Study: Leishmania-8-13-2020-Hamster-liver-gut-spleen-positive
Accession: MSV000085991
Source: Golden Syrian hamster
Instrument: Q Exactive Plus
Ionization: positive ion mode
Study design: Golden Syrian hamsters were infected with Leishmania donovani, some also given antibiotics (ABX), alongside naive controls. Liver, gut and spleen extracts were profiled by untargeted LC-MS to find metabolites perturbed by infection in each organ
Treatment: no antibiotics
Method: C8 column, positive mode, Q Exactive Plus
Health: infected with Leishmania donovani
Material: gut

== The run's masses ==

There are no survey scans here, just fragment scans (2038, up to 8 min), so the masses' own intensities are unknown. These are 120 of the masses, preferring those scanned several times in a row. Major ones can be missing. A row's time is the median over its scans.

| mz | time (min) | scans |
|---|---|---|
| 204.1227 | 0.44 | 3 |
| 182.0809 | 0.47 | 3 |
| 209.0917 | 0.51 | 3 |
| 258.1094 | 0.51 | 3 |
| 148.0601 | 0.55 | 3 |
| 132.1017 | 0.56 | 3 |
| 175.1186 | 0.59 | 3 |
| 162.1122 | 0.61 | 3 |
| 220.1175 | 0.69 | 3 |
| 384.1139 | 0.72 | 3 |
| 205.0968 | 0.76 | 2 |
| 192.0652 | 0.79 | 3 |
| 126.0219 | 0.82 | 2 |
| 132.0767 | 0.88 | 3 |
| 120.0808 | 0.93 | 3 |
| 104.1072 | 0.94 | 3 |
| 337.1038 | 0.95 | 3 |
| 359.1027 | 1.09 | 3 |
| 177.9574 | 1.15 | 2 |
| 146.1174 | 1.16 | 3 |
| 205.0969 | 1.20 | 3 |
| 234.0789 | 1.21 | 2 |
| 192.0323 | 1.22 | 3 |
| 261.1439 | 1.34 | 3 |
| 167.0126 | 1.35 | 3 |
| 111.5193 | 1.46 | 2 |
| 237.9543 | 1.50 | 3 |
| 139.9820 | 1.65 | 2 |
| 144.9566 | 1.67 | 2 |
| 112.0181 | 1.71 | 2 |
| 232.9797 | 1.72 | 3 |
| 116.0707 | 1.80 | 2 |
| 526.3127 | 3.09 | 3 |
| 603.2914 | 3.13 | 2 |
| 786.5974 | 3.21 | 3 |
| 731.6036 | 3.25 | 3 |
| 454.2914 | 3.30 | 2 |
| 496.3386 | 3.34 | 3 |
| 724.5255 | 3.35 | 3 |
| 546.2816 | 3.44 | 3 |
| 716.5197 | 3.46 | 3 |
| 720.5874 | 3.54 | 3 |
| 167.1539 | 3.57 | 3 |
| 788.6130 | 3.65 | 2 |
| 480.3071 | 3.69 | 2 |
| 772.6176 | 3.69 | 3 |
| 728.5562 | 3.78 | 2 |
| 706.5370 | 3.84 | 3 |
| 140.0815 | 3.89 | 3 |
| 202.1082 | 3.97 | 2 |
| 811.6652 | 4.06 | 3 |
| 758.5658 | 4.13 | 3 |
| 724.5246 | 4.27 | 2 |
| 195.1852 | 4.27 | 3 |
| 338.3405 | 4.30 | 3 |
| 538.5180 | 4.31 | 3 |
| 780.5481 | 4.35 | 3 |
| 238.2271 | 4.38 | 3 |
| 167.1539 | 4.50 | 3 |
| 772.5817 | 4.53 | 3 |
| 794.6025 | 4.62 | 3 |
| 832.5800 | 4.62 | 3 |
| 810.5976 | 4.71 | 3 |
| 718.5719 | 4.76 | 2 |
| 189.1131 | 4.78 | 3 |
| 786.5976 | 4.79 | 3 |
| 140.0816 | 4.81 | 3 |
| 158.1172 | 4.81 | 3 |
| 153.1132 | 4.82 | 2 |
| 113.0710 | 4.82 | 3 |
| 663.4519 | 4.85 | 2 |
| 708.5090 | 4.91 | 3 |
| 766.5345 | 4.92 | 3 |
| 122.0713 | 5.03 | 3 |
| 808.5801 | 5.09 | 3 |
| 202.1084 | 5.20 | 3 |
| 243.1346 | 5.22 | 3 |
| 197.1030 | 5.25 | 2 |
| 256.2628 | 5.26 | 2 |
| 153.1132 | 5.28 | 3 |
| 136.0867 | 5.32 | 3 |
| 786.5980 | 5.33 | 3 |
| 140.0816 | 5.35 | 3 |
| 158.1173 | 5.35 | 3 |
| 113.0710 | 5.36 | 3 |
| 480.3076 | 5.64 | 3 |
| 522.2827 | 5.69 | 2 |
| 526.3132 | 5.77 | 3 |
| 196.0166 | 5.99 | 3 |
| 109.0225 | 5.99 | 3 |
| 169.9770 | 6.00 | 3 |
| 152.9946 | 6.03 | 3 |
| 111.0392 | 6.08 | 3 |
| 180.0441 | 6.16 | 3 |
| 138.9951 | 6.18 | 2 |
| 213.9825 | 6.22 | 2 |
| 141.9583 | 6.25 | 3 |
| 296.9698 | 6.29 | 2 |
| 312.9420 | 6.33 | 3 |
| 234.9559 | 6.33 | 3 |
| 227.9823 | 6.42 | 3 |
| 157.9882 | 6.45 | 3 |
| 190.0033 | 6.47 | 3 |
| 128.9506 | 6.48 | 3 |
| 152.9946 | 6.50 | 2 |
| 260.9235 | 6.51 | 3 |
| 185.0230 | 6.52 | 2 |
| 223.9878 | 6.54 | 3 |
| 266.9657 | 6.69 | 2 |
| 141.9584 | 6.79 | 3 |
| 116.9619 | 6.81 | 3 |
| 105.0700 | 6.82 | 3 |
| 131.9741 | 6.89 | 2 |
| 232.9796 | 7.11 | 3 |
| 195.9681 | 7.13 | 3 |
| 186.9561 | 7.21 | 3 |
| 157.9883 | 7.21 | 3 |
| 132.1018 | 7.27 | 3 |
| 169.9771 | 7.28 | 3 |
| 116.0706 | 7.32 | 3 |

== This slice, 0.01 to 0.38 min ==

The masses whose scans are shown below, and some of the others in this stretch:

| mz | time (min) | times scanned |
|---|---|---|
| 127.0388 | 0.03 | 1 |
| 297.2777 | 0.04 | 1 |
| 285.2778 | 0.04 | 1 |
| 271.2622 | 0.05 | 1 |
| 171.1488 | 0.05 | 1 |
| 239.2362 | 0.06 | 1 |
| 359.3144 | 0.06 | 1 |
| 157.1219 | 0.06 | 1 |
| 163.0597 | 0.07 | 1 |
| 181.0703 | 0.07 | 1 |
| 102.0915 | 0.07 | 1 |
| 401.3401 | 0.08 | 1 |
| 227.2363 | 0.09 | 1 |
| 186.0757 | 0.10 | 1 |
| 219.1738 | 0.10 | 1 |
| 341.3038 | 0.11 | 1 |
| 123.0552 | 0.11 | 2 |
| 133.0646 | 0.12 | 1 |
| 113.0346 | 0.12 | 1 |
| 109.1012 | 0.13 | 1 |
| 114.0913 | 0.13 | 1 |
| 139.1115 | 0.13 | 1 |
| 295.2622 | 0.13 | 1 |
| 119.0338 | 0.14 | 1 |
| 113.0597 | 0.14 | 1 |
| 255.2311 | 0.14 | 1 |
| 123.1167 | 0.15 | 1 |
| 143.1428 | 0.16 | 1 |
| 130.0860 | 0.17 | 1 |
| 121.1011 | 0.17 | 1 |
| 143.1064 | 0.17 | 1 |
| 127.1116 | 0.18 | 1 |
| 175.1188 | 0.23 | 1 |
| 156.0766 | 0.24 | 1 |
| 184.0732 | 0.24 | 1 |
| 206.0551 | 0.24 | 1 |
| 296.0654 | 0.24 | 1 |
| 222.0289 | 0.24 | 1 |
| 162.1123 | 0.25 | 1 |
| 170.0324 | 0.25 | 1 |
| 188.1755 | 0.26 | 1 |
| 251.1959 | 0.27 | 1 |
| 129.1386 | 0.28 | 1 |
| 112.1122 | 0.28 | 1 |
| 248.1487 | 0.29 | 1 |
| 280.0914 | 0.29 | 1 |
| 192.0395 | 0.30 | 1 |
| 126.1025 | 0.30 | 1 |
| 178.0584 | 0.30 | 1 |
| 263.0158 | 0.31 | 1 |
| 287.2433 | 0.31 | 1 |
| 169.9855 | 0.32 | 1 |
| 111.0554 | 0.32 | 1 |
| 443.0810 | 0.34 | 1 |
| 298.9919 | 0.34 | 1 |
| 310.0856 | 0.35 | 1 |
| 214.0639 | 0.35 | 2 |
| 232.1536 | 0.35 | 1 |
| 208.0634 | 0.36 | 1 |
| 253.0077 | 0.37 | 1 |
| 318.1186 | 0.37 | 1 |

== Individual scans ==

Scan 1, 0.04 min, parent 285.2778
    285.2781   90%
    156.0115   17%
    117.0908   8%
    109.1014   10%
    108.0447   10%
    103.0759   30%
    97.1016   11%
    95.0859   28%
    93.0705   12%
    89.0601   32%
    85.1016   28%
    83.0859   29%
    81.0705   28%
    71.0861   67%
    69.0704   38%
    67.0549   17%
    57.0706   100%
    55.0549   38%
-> Tentatively stearic acid, CCCCCCCCCCCCCCCCCC(=O)O or a related isomer (C18H36O2, [M+H]+). Likely class: Fatty Acyls.
Annotated peaks: 285.2781 C18H37O2+ (precursor) | 117.0908 C6H13O2+ | 109.1014 C8H13+ | 103.0759 C5H11O2+ | 97.1016 C7H13+ | 95.0859 C7H11+ | 93.0705 C7H9+ | 85.1016 C6H13+ | 83.0859 C6H11+ | 81.0705 C6H9+ | 71.0861 C5H11+ | 69.0704 C5H9+ | 67.0549 C5H7+ | 57.0706 C4H9+ | 55.0549 C4H7+

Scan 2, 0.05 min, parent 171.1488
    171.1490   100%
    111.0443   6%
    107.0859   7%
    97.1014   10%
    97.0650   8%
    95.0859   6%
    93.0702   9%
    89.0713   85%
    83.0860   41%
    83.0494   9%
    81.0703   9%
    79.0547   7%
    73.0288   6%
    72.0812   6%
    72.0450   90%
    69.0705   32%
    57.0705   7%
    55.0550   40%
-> C9H19N2O+; most likely C9H18N2O as [M+H]+. No structure assigned. A better scan would help confirm this.
Annotated peaks: 171.1490 C9H19N2O+ (precursor) | 107.0859 C8H11+ | 97.1014 C7H13+ (loss of C2H6N2O) | 97.0650 C6H9O+ (loss of C3H10N2) | 95.0859 C7H11+ (loss of C2H8N2O) | 93.0702 C7H9+ | 89.0713 C3H9N2O+ (loss of C6H10) | 83.0860 C6H11+ (loss of C3H8N2O) | 83.0494 C5H7O+ (loss of C4H12N2) | 81.0703 C6H9+ (loss of C3H10N2O) | 79.0547 C6H7+ | 72.0812 C4H10N+ (loss of C5H9NO) | 72.0450 C3H6NO+ (loss of C6H13N) | 69.0705 C5H9+ | 57.0705 C4H9+ | 55.0550 C4H7+
Candidates for C9H18N2O [M+H]+, with the chance of each: 3-Cyclohexyl-1,1-dimethylurea, CN(C)C(=O)NC1CCCCC1 (0.25) | other (0.75)

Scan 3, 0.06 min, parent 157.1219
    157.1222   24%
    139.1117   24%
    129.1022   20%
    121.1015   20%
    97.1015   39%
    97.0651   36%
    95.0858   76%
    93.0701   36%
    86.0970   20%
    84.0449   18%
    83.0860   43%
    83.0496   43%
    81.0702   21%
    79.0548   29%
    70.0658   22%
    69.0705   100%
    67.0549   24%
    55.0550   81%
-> Neutral losses: H2O to 139.1117, 2 H2O to 121.1015, C2H4O2 to 97.1015. Small ions: 97.1015 C7H13+, 97.0651 C6H9O+, 95.0858 C7H11+, 86.0970 C5H12N+, 84.0449 C4H6NO+, 83.0860 C6H11+, 83.0496 C5H7O+, 81.0702 C6H9+, 69.0705 C5H9+, 67.0549 C5H7+, 55.0550 C4H7+. Possible markers: 86.0970 (leucine or isoleucine immonium), 84.0449 (glutamate or glutamine fragment). Formula: undetermined. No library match.

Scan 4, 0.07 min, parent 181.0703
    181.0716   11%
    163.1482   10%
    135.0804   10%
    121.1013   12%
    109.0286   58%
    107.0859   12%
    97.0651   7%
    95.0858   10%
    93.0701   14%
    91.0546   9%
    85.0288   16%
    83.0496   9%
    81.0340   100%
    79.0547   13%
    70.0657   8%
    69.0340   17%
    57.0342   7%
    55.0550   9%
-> Tentatively myo-Inositol, OC1C(O)C(O)C(O)C(O)C1O or a related isomer (C6H12O6, [M+H]+).
Annotated peaks: 181.0716 C6H13O6+ (precursor) | 109.0286 C6H5O2+ | 85.0288 C4H5O2+ | 83.0496 C5H7O+ | 81.0340 C5H5O+ | 69.0340 C4H5O+ | 57.0342 C3H5O+ | 55.0550 C4H7+

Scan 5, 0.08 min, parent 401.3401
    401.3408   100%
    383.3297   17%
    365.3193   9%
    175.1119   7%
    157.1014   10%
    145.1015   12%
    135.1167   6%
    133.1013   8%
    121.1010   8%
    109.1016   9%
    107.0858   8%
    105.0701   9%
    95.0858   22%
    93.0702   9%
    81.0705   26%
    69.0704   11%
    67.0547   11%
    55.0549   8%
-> Likely 7-Oxocholesterol, CC(C)CCCC(C)C1CCC2C3C(=O)C=C4CC(O)CCC4(C)C3CCC12C or a close isomer (C27H44O2, [M+H]+). Likely class: Steroids and steroid derivatives.
Annotated peaks: 401.3408 C27H45O2+ (precursor) | 175.1119 C12H15O+ | 157.1014 C12H13+ | 145.1015 C11H13+ | 135.1167 C10H15+ | 133.1013 C10H13+ | 121.1010 C9H13+ | 109.1016 C8H13+ | 107.0858 C8H11+ | 105.0701 C8H9+ | 95.0858 C7H11+ | 93.0702 C7H9+ | 81.0705 C6H9+ | 69.0704 C5H9+ | 67.0547 C5H7+ | 55.0549 C4H7+
Candidates for C27H44O2 [M+H]+, with the chance of each: 7-Oxocholesterol, CC(C)CCCC(C)C1CCC2C3C(=O)C=C4CC(O)CCC4(C)C3CCC12C (0.22) | CC(C)CCCC(C)C1CCC2C3C(=O)C4OC45CCCCC5(C)C3CCC12C (0.06) | 7-Dehydrocholesterol 5,6-oxide, CC(C)CCCC(C)C1CCC2C3=CC4OC45CC(O)CCC5(C)C3CCC21C (0.04) | other (0.68)

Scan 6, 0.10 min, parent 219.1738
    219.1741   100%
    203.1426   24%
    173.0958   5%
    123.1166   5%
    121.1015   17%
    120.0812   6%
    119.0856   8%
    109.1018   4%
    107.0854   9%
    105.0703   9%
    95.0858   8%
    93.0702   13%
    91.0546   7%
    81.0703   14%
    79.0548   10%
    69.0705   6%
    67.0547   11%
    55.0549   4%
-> Tentative formulas, best first: C15H23O+, score 0.87. Under C15H23O+: assigned ions: 203.1426 C14H19O+, 123.1166 C9H15+, 121.1015 C9H13+, 119.0856 C9H11+, 109.1018 C8H13+, 107.0854 C8H11+, 105.0703 C8H9+, 95.0858 C7H11+, 93.0702 C7H9+, 91.0546 C7H7+, 81.0703 C6H9+, 79.0548 C6H7+, 69.0705 C5H9+, 67.0547 C5H7+, 55.0549 C4H7+. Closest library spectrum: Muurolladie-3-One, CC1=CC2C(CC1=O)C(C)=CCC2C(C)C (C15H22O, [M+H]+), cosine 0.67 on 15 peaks; too weak to name it.

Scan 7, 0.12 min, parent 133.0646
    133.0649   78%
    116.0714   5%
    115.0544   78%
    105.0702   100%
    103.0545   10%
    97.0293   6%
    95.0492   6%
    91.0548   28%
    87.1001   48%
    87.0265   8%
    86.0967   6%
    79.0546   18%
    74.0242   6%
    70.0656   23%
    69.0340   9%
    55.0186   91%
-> Neutral losses: H2O to 115.0544, CO to 105.0702, C2H2O to 91.0548, C6H6 to 55.0186. Small ions: 115.0544 C9H7+, 105.0702 C8H9+, 103.0545 C8H7+, 91.0548 C7H7+, 86.0967 C5H12N+, 79.0546 C6H7+, 70.0656 C4H8N+, 69.0340 C4H5O+, 55.0186 C3H3O+. Possible markers: 91.0548 (benzyl or tropylium), 70.0656 (proline immonium). Formula: undetermined. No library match.

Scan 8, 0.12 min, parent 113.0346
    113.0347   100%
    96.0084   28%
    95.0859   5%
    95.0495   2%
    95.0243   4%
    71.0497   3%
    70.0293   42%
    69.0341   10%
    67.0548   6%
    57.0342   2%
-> [M+H]+ of C4H4N2O2; best candidate, uncertain: Uracil, O=c1cc[nH]c(=O)[nH]1.
Annotated peaks: 113.0347 C4H5N2O2+ (precursor) | 96.0084 C4H2NO2+ (loss of NH3) | 95.0243 C4H3N2O+ (loss of H2O) | 70.0293 C3H4NO+ (loss of HNCO) | 57.0342 C3H5O+ (loss of CN2O)
Candidates for C4H4N2O2 [M+H]+, with the chance of each: Uracil, O=c1cc[nH]c(=O)[nH]1 (0.69) | other (0.31)

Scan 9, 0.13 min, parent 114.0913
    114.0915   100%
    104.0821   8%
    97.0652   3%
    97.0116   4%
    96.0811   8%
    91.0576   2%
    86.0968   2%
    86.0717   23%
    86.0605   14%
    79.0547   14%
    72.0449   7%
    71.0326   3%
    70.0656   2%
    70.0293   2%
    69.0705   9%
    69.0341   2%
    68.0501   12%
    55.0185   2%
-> Composition C6H12NO+; not identified further.
Annotated peaks: 114.0915 C6H12NO+ (precursor) | 97.0652 C6H9O+ (loss of NH3) | 96.0811 C6H10N+ (loss of H2O) | 86.0968 C5H12N+ (loss of CO) | 86.0605 C4H8NO+ (loss of C2H4) | 79.0547 C6H7+ (loss of H2O + NH3) | 72.0449 C3H6NO+ (loss of C3H6) | 70.0656 C4H8N+ (loss of C2H4O) | 70.0293 C3H4NO+ (loss of C3H8) | 69.0705 C5H9+ (loss of CH3NO) | 69.0341 C4H5O+ (loss of C2H7N) | 68.0501 C4H6N+ (loss of C2H6O) | 55.0185 C3H3O+ (loss of C3H9N)
Candidates for C6H11NO [M+H]+, with the chance of each: 2,3,4,5-tetrahydro-1H-azepin-7-ol, OC1=CCCCCN1 (0.05) | 2-iminohexanal, CCCCC(=N)C=O (0.05) | other (0.90)

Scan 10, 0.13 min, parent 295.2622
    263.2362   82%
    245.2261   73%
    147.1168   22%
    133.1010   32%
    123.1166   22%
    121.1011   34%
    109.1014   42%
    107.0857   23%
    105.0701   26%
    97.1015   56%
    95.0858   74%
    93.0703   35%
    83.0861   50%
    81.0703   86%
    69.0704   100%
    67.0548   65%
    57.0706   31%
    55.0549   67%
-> Tentatively the lipid FA 18:1;O methyl ester (C19H36O3, [M+H-H2O]+).
Annotated peaks: 245.2261 C18H29+ | 147.1168 C11H15+ | 133.1010 C10H13+ | 123.1166 C9H15+ | 121.1011 C9H13+ | 109.1014 C8H13+ | 107.0857 C8H11+ | 105.0701 C8H9+ | 97.1015 C7H13+ | 95.0858 C7H11+ | 93.0703 C7H9+ | 83.0861 C6H11+ | 81.0703 C6H9+ | 69.0704 C5H9+ | 67.0548 C5H7+ | 57.0706 C4H9+ | 55.0549 C4H7+

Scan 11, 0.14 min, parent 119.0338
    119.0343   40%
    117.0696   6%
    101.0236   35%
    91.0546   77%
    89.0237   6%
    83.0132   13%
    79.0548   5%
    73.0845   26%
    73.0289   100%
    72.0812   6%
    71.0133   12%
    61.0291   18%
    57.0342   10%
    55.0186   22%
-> C4H7O4+; most likely C4H6O4 as [M+H]+. No structure assigned.
Annotated peaks: 119.0343 C4H7O4+ (precursor) | 101.0236 C4H5O3+ (loss of H2O) | 89.0237 C3H5O3+ (loss of CH2O) | 83.0132 C4H3O2+ (loss of 2 H2O) | 73.0289 C3H5O2+ (loss of CH2O2) | 71.0133 C3H3O2+ (loss of CH4O2) | 61.0291 C2H5O2+ (loss of C2H2O2) | 57.0342 C3H5O+ (loss of CH2O3) | 55.0186 C3H3O+ (loss of CH2O2 + H2O)

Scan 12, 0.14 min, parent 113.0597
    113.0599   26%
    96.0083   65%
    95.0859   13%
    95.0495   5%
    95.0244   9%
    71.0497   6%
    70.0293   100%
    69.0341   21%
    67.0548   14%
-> C6H9O2+; most likely C6H8O2 as [M+H]+. No structure assigned.

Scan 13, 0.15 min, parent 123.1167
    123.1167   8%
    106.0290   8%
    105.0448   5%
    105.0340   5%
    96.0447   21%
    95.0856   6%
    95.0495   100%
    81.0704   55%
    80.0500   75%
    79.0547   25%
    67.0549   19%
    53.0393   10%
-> Composition C9H15+; not identified further.

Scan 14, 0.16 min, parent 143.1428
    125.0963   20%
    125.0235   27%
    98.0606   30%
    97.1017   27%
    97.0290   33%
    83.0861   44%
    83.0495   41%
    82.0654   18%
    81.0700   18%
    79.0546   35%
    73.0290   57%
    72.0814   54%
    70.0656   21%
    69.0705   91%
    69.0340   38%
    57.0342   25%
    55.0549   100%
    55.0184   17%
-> Neutral losses: C2H6O to 97.1017. Small ions: 97.1017 C7H13+, 83.0861 C6H11+, 72.0814 C4H10N+, 70.0656 C4H8N+, 69.0705 C5H9+, 57.0342 C3H5O+, 55.0549 C4H7+. Possible markers: 70.0656 (proline immonium). Formula: undetermined. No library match.

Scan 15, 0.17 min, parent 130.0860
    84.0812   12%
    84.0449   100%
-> [M+H]+ of C6H11NO2; best candidate, uncertain: Pipecolic acid, O=C(O)C1CCCCN1. Likely class: Carboxylic acids and derivatives.
Annotated peaks: 84.0812 C5H10N+ (loss of CH2O2) | 84.0449 C4H6NO+ (loss of C2H6O)
Candidates for C6H11NO2 [M+H]+, with the chance of each: Pipecolic acid, O=C(O)C1CCCCN1 (0.65) | other (0.35)

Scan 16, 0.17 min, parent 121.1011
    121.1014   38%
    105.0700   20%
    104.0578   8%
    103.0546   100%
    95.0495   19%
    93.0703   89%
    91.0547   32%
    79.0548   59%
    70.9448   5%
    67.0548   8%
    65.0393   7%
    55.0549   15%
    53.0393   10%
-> Composition C9H13+; not identified further.
Annotated peaks: 121.1014 C9H13+ (precursor) | 105.0700 C8H9+ (loss of CH4) | 93.0703 C7H9+ (loss of C2H4) | 91.0547 C7H7+ (loss of C2H6) | 79.0548 C6H7+ (loss of C3H6) | 67.0548 C5H7+ (loss of C4H6) | 65.0393 C5H5+ (loss of C4H8) | 55.0549 C4H7+ (loss of C5H6) | 53.0393 C4H5+ (loss of C5H8)
Candidates for C9H14O [M+H-H2O]+, with the chance of each: cyclonona-2,6-dien-1-ol, OC1C=CCCC=CCC1 (0.06) | nona-3,5,7-trien-2-ol, CC=CC=CC=CC(C)O (0.03) | other (0.91)

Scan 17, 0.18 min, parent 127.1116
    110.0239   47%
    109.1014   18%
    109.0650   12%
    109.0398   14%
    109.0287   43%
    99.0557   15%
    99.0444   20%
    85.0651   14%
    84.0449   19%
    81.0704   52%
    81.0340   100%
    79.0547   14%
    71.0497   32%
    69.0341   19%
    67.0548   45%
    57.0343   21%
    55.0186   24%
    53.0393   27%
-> C8H15O+; most likely C8H14O as [M+H]+. No structure assigned.

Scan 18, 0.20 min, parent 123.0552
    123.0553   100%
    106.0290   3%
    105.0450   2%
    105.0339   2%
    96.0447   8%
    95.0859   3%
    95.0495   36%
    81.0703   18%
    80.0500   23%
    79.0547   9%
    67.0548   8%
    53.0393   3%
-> Composition C6H7N2O+; not identified further.

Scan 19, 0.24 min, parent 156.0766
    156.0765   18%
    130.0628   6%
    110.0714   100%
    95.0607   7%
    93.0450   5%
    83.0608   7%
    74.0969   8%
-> Level 2: histidine | C6H9N3O2 | [M+H]+ | NC(Cc1cnc[nH]1)C(=O)O. Class: Organic acids and derivatives / Carboxylic acids and derivatives.
Annotated peaks: 156.0765 C6H10N3O2+ (precursor) | 110.0714 C5H8N3+ histidine immonium | 95.0607 C5H7N2+ (loss of CH3NO2) | 93.0450 C5H5N2+ (loss of CH5NO2) | 83.0608 C4H7N2+ (*Cc1cnc[nH]1)

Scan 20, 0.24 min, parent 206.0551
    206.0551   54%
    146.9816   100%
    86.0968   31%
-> Likely Phosphocholine, C[N+](C)(C)CCOP(=O)([O-])O (C5H14NO4P, [M+Na]+). Likely class: Organic phosphoric acids and derivatives.
Annotated peaks: 206.0551 C5H14NNaO4P+ (precursor) | 146.9816 C2H5NaO4P+ (loss of C3H9N) | 86.0968 C5H12N+
Candidates for C5H14NO4P [M+Na]+, with the chance of each: Phosphocholine, C[N+](C)(C)CCOP(=O)([O-])O (0.90) | other (0.10)

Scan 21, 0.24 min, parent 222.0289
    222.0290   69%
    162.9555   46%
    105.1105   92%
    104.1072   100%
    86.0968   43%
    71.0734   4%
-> Comes out with scan 20, and the two masses fit one molecule, C5H14NO4P, as [M+Na]+ there and [M+K]+ here. Likely Phosphocholine, C[N+](C)(C)CCOP(=O)([O-])O (C5H14NO4P, [M+K]+). Likely class: Organic phosphoric acids and derivatives.
Annotated peaks: 222.0290 C5H14KNO4P+ (precursor) | 162.9555 C2H5KO4P+ (loss of C3H9N) | 104.1072 C5H14NO+ choline | 86.0968 C5H12N+
Candidates for C5H14NO4P [M+K]+, with the chance of each: Phosphocholine, C[N+](C)(C)CCOP(=O)([O-])O (0.81) | other (0.19)

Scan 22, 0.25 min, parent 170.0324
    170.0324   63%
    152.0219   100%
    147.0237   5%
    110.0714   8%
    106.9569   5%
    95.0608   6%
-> Neutral losses: H2O to 152.0219. Formula: undetermined. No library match.

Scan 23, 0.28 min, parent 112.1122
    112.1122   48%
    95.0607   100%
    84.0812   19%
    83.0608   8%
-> Composition C7H14N+; not identified further. Possibly formed in the source.

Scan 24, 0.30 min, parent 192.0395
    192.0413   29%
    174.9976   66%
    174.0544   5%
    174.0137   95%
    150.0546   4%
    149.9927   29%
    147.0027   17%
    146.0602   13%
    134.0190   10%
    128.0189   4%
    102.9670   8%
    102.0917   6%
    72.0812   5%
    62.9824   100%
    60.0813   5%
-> Neutral losses: C3H6 to 149.9927. Formula: undetermined. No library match.

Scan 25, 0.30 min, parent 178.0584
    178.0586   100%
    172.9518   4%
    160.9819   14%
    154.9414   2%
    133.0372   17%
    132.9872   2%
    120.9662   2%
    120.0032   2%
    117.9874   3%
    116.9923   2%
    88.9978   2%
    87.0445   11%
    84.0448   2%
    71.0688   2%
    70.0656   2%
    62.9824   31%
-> Appears at about the same time as scan 19, and together they fit one molecule, C6H9N3O2, as [M+H]+ there and [M+Na]+ here. So this ion is probably C6H9N3NaO2+.

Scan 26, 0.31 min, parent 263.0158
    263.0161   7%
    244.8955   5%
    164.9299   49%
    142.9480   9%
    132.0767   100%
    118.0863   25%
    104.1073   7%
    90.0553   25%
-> Likely inorganic or metal-containing ion. A better scan would help confirm this.

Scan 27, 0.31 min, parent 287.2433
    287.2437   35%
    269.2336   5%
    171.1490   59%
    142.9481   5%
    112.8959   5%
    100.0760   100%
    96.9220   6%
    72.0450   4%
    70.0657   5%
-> Likely N1,N12-Diacetylspermine, CC(=O)NCCCNCCCCNCCCNC(C)=O (C14H30N4O2, [M+H]+). Likely class: Carboximidic acids and derivatives.
Annotated peaks: 287.2437 C14H31N4O2+ (precursor) | 269.2336 C14H29N4O+ (loss of H2O) | 171.1490 C9H19N2O+ (*CCCCNCCCNC(C)=O) | 100.0760 C5H10NO+ (*CCCNC(C)=O) | 72.0450 C3H6NO+ | 70.0657 C4H8N+
Candidates for C14H30N4O2 [M+H]+, with the chance of each: N1,N12-Diacetylspermine, CC(=O)NCCCNCCCCNCCCNC(C)=O (0.71) | other (0.29)

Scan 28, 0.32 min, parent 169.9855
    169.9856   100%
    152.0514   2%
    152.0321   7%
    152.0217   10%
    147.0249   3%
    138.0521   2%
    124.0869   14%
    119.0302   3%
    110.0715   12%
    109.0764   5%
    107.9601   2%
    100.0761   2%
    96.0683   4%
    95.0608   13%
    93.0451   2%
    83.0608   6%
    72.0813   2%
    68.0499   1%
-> Formula: undetermined. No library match.

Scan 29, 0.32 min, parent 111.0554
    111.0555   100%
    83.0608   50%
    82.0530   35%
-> Likely Imidazole-4-acetaldehyde, O=CCc1c[nH]cn1 (C5H6N2O, [M+H]+). Likely class: Azoles.
Annotated peaks: 111.0555 C5H7N2O+ (precursor) | 83.0608 C4H7N2+ (loss of CO)
Candidates for C5H6N2O [M+H]+, with the chance of each: Imidazole-4-acetaldehyde, O=CCc1c[nH]cn1 (0.82) | other (0.18)

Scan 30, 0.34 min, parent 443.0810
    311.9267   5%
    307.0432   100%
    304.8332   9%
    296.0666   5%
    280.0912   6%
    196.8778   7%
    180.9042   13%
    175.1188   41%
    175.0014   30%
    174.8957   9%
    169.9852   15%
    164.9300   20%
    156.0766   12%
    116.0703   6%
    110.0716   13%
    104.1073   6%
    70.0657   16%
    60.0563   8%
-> Small ions: 156.0766 C6H10N3O2+, 116.0703 C5H10NO2+, 110.0716 C5H8N3+, 104.1073 C5H14NO+, 70.0657 C4H8N+. Possible markers: 70.0657 (proline immonium). Formula: undetermined. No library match.

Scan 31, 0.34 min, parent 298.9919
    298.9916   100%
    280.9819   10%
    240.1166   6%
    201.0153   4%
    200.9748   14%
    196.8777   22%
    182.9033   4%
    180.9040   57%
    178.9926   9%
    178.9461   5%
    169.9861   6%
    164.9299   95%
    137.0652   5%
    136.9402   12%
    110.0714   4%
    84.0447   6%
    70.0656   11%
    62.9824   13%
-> Reads as iron adduct ion (FeC13H11N2OS+).

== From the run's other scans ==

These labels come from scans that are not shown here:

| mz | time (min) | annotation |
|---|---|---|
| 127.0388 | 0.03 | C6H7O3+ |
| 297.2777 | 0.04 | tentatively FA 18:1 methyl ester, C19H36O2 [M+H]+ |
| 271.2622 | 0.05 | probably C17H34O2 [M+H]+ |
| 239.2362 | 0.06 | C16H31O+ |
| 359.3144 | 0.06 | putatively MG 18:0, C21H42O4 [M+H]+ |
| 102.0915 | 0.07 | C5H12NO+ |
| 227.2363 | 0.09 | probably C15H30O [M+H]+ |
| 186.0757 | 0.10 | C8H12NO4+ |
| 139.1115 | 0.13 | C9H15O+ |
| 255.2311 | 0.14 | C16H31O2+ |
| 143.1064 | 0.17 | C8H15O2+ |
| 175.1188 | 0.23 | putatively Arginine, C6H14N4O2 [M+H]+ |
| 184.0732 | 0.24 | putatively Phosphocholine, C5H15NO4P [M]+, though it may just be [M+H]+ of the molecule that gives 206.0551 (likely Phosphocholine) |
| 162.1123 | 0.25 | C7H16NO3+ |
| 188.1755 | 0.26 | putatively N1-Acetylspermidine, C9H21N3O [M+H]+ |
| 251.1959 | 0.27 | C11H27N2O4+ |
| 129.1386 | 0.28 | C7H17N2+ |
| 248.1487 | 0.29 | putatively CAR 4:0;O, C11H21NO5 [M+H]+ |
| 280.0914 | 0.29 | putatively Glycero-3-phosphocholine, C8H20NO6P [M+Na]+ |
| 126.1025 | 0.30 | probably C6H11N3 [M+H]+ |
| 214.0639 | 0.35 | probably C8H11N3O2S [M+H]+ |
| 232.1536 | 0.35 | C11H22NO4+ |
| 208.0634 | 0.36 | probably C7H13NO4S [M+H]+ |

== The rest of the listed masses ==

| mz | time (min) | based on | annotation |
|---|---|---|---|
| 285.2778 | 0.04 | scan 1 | tentatively stearic acid or an isomer, C18H36O2 [M+H]+ |
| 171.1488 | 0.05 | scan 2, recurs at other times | probably C9H18N2O [M+H]+ (perhaps background, or a peak's tail) |
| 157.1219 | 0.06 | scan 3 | not assigned |
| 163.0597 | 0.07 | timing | probably [M+H-H2O]+ of the molecule that gives 181.0703 (tentatively myo-Inositol or an isomer) |
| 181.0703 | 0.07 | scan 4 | tentatively myo-Inositol or an isomer, C6H12O6 [M+H]+ |
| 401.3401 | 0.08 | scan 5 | likely 7-Oxocholesterol or an isomer, C27H44O2 [M+H]+ |
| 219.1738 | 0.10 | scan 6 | not assigned |
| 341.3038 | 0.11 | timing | probably [M+H-H2O]+ of the molecule that gives 359.3144 (putatively MG 18:0) |
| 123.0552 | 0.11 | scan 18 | probably C6H7N2O+ |
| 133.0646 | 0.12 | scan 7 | not assigned |
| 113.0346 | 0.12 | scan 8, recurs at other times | tentatively Uracil, C4H4N2O2 [M+H]+ (perhaps background, or a peak's tail) |
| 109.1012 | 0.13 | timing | probably [M+H-H2O]+ of the molecule that gives 127.1116 (C8H14O) |
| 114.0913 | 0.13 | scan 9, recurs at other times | C6H12NO+ (perhaps background, or a peak's tail) |
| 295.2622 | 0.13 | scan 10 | tentatively FA 18:1;O methyl ester, C19H36O3 [M+H-H2O]+ |
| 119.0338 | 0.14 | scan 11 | probably C4H6O4 [M+H]+ |
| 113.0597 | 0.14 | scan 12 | probably C6H8O2 [M+H]+ |
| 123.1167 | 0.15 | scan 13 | probably C9H15+ |
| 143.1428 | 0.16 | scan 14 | not assigned |
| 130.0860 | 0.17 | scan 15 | tentatively Pipecolic acid, C6H11NO2 [M+H]+ |
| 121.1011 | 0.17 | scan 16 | C9H13+ |
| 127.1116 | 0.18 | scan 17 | probably C8H14O [M+H]+ |
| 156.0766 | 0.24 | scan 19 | putatively histidine, C6H9N3O2 [M+H]+ |
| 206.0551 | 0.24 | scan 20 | likely Phosphocholine, C5H14NO4P [M+Na]+ |
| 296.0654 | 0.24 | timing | probably [M+K]+ of the molecule that gives 280.0914 (putatively Glycero-3-phosphocholine) |
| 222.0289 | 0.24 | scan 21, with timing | probably [M+K]+ of the molecule that gives 206.0551 (likely Phosphocholine) |
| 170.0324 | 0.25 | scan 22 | not assigned |
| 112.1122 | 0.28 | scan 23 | probably C7H14N+ |
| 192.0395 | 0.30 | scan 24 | not assigned |
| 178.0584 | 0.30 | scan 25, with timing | probably [M+Na]+ of the molecule that gives 156.0766 (putatively histidine) |
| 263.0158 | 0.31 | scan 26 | probably an inorganic or metal-containing ion |
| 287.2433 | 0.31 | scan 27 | likely N1,N12-Diacetylspermine, C14H30N4O2 [M+H]+ |
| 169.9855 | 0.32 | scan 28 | not assigned |
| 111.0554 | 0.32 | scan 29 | likely Imidazole-4-acetaldehyde, C5H6N2O [M+H]+ |
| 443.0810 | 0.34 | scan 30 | not assigned |
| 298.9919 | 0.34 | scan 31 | probably an iron adduct ion |
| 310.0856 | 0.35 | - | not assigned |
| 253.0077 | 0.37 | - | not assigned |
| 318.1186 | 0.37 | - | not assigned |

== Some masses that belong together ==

- At 0.06 min, 2 masses probably come from one molecule, putatively MG 18:0 (C21H42O4): 359.3144 [M+H]+ and 341.3038 [M+H-H2O]+.
- At 0.07 min, 2 masses probably come from one molecule, tentatively myo-Inositol or an isomer (C6H12O6): 181.0703 [M+H]+ and 163.0597 [M+H-H2O]+.
- At 0.18 min, 2 masses probably come from one molecule, C8H14O: 127.1116 [M+H]+ and 109.1012 [M+H-H2O]+.
- At 0.24 min, 2 masses probably come from one molecule, putatively histidine (C6H9N3O2): 156.0766 [M+H]+ and 178.0584 [M+Na]+.
- At 0.24 min, 2 masses probably come from one molecule, likely Phosphocholine (C5H14NO4P): 206.0551 [M+Na]+ and 222.0289 [M+K]+.
- At 0.29 min, 2 masses probably come from one molecule, putatively Glycero-3-phosphocholine (C8H20NO6P): 280.0914 [M+Na]+ and 296.0654 [M+K]+.